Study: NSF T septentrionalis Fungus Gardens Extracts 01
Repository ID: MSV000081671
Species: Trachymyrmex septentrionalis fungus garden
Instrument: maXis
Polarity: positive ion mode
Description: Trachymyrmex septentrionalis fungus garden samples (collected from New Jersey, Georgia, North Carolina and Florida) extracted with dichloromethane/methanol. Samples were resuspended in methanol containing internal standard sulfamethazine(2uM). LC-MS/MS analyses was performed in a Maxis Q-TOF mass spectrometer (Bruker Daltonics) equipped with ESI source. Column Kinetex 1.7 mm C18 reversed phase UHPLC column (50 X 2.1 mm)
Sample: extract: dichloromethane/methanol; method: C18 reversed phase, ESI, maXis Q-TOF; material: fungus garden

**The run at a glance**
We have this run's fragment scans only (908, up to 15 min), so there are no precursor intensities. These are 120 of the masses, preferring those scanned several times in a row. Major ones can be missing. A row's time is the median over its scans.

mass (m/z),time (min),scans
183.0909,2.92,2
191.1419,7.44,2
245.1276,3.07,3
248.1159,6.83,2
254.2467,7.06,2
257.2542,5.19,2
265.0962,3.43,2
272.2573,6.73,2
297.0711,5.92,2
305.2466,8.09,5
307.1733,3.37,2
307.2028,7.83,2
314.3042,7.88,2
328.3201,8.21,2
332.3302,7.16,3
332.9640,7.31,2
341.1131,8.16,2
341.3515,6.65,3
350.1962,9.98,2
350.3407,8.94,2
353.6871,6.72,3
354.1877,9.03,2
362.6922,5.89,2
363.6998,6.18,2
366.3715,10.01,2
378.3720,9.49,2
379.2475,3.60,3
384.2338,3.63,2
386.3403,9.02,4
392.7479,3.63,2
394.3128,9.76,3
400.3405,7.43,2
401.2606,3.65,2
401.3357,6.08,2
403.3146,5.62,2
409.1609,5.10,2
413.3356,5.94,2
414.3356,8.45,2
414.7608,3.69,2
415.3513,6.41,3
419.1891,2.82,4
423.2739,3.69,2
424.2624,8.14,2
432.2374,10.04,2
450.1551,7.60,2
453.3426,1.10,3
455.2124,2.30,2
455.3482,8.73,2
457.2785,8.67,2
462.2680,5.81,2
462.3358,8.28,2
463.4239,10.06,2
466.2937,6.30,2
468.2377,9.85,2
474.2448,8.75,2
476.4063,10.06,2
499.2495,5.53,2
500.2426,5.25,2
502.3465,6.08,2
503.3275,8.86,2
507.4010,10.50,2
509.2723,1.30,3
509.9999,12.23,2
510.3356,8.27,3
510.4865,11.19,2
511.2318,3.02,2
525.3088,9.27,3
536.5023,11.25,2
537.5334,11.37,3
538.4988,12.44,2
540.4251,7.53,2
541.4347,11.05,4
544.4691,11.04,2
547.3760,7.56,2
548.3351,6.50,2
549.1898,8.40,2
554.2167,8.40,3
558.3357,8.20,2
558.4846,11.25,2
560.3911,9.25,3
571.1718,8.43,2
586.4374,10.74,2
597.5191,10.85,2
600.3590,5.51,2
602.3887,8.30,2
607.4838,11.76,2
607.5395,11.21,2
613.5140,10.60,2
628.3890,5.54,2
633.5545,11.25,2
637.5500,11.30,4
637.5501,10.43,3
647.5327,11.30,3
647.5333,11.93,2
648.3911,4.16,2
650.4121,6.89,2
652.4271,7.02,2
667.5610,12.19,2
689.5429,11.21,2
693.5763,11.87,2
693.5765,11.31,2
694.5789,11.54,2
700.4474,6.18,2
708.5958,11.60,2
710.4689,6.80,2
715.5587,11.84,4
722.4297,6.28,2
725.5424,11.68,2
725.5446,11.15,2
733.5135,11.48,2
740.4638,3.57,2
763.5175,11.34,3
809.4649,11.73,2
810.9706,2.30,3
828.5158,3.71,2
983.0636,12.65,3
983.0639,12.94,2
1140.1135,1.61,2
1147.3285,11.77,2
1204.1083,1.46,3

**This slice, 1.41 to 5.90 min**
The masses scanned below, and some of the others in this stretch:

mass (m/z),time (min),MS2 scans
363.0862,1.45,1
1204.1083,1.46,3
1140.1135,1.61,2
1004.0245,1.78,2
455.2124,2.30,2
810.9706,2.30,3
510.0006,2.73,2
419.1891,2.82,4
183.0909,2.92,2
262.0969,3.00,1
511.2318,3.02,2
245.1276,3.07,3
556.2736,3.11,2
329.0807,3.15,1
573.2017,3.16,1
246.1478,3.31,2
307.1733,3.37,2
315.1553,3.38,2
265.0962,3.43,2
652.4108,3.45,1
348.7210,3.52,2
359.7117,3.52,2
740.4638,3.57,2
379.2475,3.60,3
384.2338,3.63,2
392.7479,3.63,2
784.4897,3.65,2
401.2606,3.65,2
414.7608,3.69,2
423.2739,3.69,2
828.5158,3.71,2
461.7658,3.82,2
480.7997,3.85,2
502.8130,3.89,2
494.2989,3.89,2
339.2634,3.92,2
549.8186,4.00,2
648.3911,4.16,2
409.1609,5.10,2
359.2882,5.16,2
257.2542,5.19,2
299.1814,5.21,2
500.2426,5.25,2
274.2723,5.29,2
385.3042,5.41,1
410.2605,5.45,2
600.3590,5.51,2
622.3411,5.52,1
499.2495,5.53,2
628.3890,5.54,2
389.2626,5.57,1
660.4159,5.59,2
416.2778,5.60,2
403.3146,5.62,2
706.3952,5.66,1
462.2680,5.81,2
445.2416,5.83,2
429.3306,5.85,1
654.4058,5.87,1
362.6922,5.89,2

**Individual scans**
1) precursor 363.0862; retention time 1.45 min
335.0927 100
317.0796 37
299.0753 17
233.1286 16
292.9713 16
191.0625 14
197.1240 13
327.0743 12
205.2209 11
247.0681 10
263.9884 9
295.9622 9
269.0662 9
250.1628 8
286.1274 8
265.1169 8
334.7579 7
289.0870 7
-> Best ion formula, uncertain: C21H15O6+.
Annotated peaks:
289.0870 = C19H13O3+ loss of C2H2O3
317.0796 = C20H13O4+ loss of CH2O2
335.0927 = C20H15O5+ loss of CO

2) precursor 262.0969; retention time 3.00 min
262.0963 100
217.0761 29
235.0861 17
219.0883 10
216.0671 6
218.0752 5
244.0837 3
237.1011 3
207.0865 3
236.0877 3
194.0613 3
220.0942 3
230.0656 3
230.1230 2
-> Tentatively 10H-indolo[3,2-b]quinoline-11-carboxamide, NC(=O)c1c2ccccc2nc2c1[nH]c1ccccc12 (C16H11N3O, [M+H]+). This scan alone may not settle the call.
Annotated peaks:
216.0671 = C15H8N2+•
217.0761 = C15H9N2+ loss of CH3NO
235.0861 = C15H11N2O+ loss of HCN
262.0963 = C16H12N3O+ (precursor)
Possible structures for C16H11N3O [M+H]+ (probability):
0.58 10H-indolo[3,2-b]quinoline-11-carboxamide, NC(=O)c1c2ccccc2nc2c1[nH]c1ccccc12
0.42 not listed

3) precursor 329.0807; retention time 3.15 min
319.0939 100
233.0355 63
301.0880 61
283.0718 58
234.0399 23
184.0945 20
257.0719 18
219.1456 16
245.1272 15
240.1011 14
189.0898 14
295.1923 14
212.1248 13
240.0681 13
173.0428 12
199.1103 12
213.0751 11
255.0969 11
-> Best ion formula, uncertain: C21H13O4+. This ion alone may not settle the call. Much of the strong signal is not assigned to this ion.

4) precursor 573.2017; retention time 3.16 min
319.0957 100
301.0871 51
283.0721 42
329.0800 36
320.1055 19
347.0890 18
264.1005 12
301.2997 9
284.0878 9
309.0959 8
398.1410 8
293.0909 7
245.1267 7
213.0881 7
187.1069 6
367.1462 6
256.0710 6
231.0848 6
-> No annotation.

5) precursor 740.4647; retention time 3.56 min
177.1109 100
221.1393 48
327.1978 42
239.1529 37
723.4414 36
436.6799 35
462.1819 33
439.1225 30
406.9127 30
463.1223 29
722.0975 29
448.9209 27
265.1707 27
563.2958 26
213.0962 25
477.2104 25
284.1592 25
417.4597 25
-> Best ion formula, uncertain: C32H70NO17+. This scan alone may not settle the call.

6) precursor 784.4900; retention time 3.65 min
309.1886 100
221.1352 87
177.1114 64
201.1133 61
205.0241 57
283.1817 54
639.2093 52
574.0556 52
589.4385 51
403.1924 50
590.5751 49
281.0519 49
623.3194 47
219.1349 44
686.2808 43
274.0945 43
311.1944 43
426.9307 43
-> Best ion formula, uncertain: C34H74NO18+. This scan alone may not settle the call. Much of the strong signal is not assigned to this ion.

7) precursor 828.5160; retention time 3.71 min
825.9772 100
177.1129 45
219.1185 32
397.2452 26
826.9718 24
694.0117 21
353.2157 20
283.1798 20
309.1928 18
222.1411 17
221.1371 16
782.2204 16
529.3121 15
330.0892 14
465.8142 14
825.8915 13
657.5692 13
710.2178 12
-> Best ion formula, uncertain: C36H78NO19+. This scan alone may not settle the call.

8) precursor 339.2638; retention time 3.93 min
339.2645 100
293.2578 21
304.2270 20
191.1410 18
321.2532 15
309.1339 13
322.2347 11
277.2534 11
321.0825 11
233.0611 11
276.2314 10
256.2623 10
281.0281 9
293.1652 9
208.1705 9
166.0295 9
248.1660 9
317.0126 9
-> The ion is C19H35N2O3+.

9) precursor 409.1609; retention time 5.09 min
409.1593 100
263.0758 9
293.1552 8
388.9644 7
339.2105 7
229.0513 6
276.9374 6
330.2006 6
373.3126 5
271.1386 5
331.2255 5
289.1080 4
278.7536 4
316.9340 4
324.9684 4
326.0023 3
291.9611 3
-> Best ion formula, uncertain: C22H26NaO6+. This ion alone may not settle the call.

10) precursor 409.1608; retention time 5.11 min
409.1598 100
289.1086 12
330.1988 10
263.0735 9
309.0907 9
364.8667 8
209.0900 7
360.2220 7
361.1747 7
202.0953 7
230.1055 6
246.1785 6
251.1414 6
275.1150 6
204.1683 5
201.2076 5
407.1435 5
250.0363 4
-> Best ion formula, uncertain: C22H26NaO6+. This ion alone may not settle the call.

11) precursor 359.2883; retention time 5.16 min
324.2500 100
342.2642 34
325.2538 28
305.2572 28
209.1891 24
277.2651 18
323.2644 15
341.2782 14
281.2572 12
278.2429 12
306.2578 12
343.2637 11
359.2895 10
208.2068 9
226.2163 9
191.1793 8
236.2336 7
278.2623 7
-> Best ion formula, uncertain: C19H39N2O4+. This scan alone may not settle the call.

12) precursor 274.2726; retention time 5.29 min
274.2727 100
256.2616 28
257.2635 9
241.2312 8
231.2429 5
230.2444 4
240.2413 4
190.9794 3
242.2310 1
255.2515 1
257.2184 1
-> The ion is C16H36NO2+. This scan alone may not settle the call.

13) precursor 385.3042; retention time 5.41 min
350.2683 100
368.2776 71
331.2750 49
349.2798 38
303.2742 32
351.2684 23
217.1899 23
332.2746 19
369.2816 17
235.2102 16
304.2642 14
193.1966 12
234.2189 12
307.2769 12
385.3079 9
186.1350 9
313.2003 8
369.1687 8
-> Best ion formula, uncertain: C21H41N2O4+. This scan alone may not settle the call.
Annotated peaks:
217.1899 = C11H25N2O2+
304.2642 = C20H34NO+
331.2750 = C21H35N2O+ loss of 3 H2O
350.2683 = C21H36NO3+ loss of H2O + NH3
368.2776 = C21H38NO4+ loss of NH3
385.3079 = C21H41N2O4+ (precursor)

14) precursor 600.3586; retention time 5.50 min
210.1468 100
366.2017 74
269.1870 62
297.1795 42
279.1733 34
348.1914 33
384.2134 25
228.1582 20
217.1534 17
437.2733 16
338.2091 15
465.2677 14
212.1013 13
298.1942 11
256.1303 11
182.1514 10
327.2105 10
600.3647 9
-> Likely formula C28H49N5O9 ([M+H]+, ion C28H50N5O9+).
Annotated peaks:
210.1468 = C10H18N4O+•
256.1303 = C13H20O5+•
269.1870 = C14H25N2O3+
279.1733 = C20H23O+
327.2105 = C25H27+
338.2091 = C19H30O5+•
348.1914 = C18H26N3O4+
366.2017 = C18H28N3O5+
384.2134 = C18H30N3O6+
600.3647 = C28H50N5O9+ (precursor)
Possible structures for C28H49N5O9 [M+H]+ (probability):
0.39 Stephensiolide A, CCCCCCCC(=O)NC1C(=O)NC(CO)C(=O)NC(CO)C(=O)NC(C(C)C)C(=O)NC(C(C)C)C(=O)OC1C
0.61 not listed

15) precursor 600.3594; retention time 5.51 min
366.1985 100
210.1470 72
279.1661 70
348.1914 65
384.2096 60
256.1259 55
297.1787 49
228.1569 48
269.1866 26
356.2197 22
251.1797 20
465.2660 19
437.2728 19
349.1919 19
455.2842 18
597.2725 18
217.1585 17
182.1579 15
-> [M+H]+ of C28H49N5O9; a weak lead is Stephensiolide A, CCCCCCCC(=O)NC1C(=O)NC(CO)C(=O)NC(CO)C(=O)NC(C(C)C)C(=O)NC(C(C)C)C(=O)OC1C or something close to it.
Annotated peaks:
210.1470 = C10H18N4O+•
217.1585 = C15H21O+
251.1797 = C19H23+
256.1259 = C6H18N5O6+
269.1866 = C14H25N2O3+
279.1661 = C10H23N4O5+
348.1914 = C18H26N3O4+
356.2197 = C19H32O6+•
366.1985 = C13H28N5O7+
384.2096 = C13H30N5O8+
455.2842 = C22H39N4O6+

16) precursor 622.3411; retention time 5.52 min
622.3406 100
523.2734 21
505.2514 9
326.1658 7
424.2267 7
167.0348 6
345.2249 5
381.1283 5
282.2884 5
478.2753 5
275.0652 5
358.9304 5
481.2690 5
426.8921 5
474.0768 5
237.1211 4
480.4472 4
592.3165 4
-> Appears at about the same time as scan 15, and the two masses fit one molecule, C28H49N5O9, as [M+H]+ there and [M+Na]+ here. The ion is then C28H49N5NaO9+.
Annotated peaks:
237.1211 = C10H18N2NaO3+
275.0652 = C13H11N2O5+
505.2514 = C24H38N2NaO8+
622.3406 = C28H49N5NaO9+ (precursor)

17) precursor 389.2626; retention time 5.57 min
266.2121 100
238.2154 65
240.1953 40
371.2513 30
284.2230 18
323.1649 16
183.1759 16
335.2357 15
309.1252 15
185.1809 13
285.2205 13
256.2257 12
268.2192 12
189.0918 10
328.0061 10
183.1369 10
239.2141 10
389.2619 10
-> Tentative formulas, best first: C19H37N2O6+, score 0.49. Losses from the precursor: H2O to 371.2513.

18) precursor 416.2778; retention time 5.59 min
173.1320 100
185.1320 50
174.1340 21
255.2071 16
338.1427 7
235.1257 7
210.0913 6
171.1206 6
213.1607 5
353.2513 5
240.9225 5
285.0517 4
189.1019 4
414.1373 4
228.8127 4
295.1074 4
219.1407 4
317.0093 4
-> The ion is C25H38NO4+. This scan alone may not settle the call.
Annotated peaks:
173.1320 = C13H17+
185.1320 = C14H17+
210.0913 = C14H12NO+

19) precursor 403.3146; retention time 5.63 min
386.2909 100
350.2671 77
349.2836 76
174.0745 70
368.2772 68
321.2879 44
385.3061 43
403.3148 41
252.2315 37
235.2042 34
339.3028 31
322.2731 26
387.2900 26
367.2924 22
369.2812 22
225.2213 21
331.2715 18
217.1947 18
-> Likely formula C21H42N2O5 ([M+H]+, ion C21H43N2O5+).
Annotated peaks:
217.1947 = C16H25+
225.2213 = C15H29O+
252.2315 = C16H30NO+
322.2731 = C20H36NO2+
349.2836 = C21H37N2O2+ loss of 3 H2O
350.2671 = C21H36NO3+ loss of 2 H2O + NH3
385.3061 = C21H41N2O4+ loss of H2O
386.2909 = C21H40NO5+ loss of NH3
403.3148 = C21H43N2O5+ (precursor)

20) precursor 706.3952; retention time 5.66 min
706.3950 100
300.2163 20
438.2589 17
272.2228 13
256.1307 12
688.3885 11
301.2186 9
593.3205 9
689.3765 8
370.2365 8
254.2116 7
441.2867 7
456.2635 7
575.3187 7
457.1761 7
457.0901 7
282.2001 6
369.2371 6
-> Best ion formula, uncertain: C42H52N5O5+.
Annotated peaks:
254.2116 = C15H28NO2+
272.2228 = C15H30NO3+
300.2163 = C16H30NO4+
369.2371 = C19H33N2O5+
370.2365 = C23H32NO3+
441.2867 = C25H37N4O3+
456.2635 = C29H34N3O2+
457.1761 = C27H25N2O5+
575.3187 = C40H39N4+
688.3885 = C42H50N5O4+ loss of H2O
706.3950 = C42H52N5O5+ (precursor)

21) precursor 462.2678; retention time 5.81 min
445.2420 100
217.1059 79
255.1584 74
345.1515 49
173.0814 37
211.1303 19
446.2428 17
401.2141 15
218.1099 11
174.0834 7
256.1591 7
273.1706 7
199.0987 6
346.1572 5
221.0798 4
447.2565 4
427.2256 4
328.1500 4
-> Likely formula C22H36O9 ([M+NH4]+, ion C22H40NO9+).
Annotated peaks:
173.0814 = C8H13O4+
217.1059 = C10H17O5+
221.0798 = C12H13O4+
255.1584 = C14H23O4+
273.1706 = C14H25O5+
445.2420 = C22H37O9+ loss of NH3

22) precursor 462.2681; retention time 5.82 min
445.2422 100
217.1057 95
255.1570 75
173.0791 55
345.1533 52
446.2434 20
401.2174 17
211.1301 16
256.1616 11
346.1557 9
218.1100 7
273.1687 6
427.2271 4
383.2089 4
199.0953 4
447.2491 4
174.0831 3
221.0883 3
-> Losses from the precursor: NH3 to 445.2422.

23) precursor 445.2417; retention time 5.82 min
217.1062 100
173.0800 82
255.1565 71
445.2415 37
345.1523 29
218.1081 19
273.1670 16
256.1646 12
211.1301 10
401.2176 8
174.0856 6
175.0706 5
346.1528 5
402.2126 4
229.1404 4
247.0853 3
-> Comes out with scan 21, and together they fit one molecule, C22H36O9, as [M+NH4]+ there and [M+H]+ here. That would make the ion C22H37O9+.
Annotated peaks:
173.0800 = C8H13O4+
217.1062 = C10H17O5+
401.2176 = C20H33O8+ loss of C2H4O
445.2415 = C22H37O9+ (precursor)

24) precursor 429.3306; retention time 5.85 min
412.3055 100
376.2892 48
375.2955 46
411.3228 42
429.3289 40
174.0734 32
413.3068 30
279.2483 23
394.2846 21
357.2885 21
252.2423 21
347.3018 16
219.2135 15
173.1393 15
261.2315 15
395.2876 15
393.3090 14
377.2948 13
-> Best ion formula, uncertain: C23H45N2O5+. This scan alone may not settle the call.

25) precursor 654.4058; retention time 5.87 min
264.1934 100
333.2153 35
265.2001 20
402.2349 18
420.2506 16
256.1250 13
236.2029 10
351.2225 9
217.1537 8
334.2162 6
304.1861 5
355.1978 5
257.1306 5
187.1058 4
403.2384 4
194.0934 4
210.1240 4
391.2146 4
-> [M+H]+ of C32H55N5O9; a weak lead is Stephensiolide E, CCCCCCC=CCCCC(=O)NC1C(=O)NC(CO)C(=O)NC(CO)C(=O)NC(C(C)C)C(=O)NC(C(C)C)C(=O)OC1C or something close to it. Likely class: Peptidomimetics.
Annotated peaks:
217.1537 = C10H21N2O3+
256.1250 = C6H18N5O6+
265.2001 = C13H29O5+
304.1861 = C13H26N3O5+
351.2225 = C14H31N4O6+
355.1978 = C16H27N4O5+
402.2349 = C17H32N5O6+
Possible structures for C32H55N5O9 [M+H]+ (probability):
0.35 Stephensiolide E, CCCCCCC=CCCCC(=O)NC1C(=O)NC(CO)C(=O)NC(CO)C(=O)NC(C(C)C)C(=O)NC(C(C)C)C(=O)OC1C
0.65 not listed

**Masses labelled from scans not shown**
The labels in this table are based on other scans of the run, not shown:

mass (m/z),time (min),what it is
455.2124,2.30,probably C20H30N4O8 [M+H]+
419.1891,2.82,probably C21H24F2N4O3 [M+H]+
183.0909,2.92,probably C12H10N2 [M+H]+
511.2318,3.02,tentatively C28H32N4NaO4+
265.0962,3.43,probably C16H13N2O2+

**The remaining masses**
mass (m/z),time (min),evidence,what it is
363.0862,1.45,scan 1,tentatively C21H15O6+
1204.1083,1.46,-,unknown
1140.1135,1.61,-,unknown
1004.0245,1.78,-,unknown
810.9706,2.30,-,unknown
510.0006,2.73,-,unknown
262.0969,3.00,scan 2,"tentatively 10H-indolo[3,2-b]quinoline-11-carboxamide, C16H11N3O [M+H]+"
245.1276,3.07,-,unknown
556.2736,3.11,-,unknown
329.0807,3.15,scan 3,tentatively C21H13O4+ (the spectrum may be mixed)
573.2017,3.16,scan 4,unknown
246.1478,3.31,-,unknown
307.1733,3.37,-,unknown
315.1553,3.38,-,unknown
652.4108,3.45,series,"probably a PEG-type polymer or detergent, one of a series with steps of C2H4O"
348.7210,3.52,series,"probably a PEG-type polymer or detergent, one of a series with steps of C2H4O"
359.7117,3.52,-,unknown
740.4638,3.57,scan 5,"tentatively C32H70NO17+, in a PEG-type series, so probably a contaminant"
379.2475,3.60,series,"probably a PEG-type polymer or detergent, one of a series with steps of C2H4O"
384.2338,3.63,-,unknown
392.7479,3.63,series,"probably a PEG-type polymer or detergent, one of a series with steps of C2H4O"
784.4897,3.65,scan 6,"tentatively C34H74NO18+ (the spectrum may be mixed), in a PEG-type series, so probably a contaminant"
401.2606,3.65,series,"probably a PEG-type polymer or detergent, one of a series with steps of C2H4O"
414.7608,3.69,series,"probably a PEG-type polymer or detergent, one of a series with steps of C2H4O"
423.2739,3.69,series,"probably a PEG-type polymer or detergent, one of a series with steps of C2H4O"
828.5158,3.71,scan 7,"tentatively C36H78NO19+, in a PEG-type series, so probably a contaminant"
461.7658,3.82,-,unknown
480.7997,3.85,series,"probably a PEG-type polymer or detergent, one of a series with steps of C2H4O"
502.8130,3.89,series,"probably a PEG-type polymer or detergent, one of a series with steps of C2H4O"
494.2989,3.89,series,"probably a PEG-type polymer or detergent, one of a series with steps of C2H4O"
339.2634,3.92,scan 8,probably C19H35N2O3+
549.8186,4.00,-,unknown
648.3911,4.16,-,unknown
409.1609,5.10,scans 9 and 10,tentatively C22H26NaO6+
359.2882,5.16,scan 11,tentatively C19H39N2O4+
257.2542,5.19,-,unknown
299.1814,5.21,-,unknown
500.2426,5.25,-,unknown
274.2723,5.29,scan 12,probably C16H36NO2+
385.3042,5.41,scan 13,tentatively C21H41N2O4+
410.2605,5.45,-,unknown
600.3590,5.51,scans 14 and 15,"tentatively Stephensiolide A or an isomer, C28H49N5O9 [M+H]+"
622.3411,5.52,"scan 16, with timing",probably [M+Na]+ of the molecule that gives 600.3590 (tentatively Stephensiolide A or an isomer)
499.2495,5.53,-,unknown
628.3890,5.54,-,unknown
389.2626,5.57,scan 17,unknown
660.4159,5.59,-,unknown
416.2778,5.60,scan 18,probably C25H38NO4+
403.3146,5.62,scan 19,probably C21H42N2O5 [M+H]+
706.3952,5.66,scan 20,tentatively C42H52N5O5+
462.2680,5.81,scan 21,probably C22H36O9 [M+NH4]+
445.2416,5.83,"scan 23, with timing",probably [M+H]+ of the molecule that gives 462.2680 (C22H36O9)
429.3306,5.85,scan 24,tentatively C23H45N2O5+
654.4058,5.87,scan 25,"tentatively Stephensiolide E or an isomer, C32H55N5O9 [M+H]+"
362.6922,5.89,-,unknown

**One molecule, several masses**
- At 5.51 min, 2 masses probably come from one molecule, tentatively Stephensiolide A or an isomer (C28H49N5O9): 600.3590 [M+H]+ and 622.3411 [M+Na]+.
- At 5.81 min, 2 masses probably come from one molecule, C22H36O9: 462.2680 [M+NH4]+ and 445.2416 [M+H]+.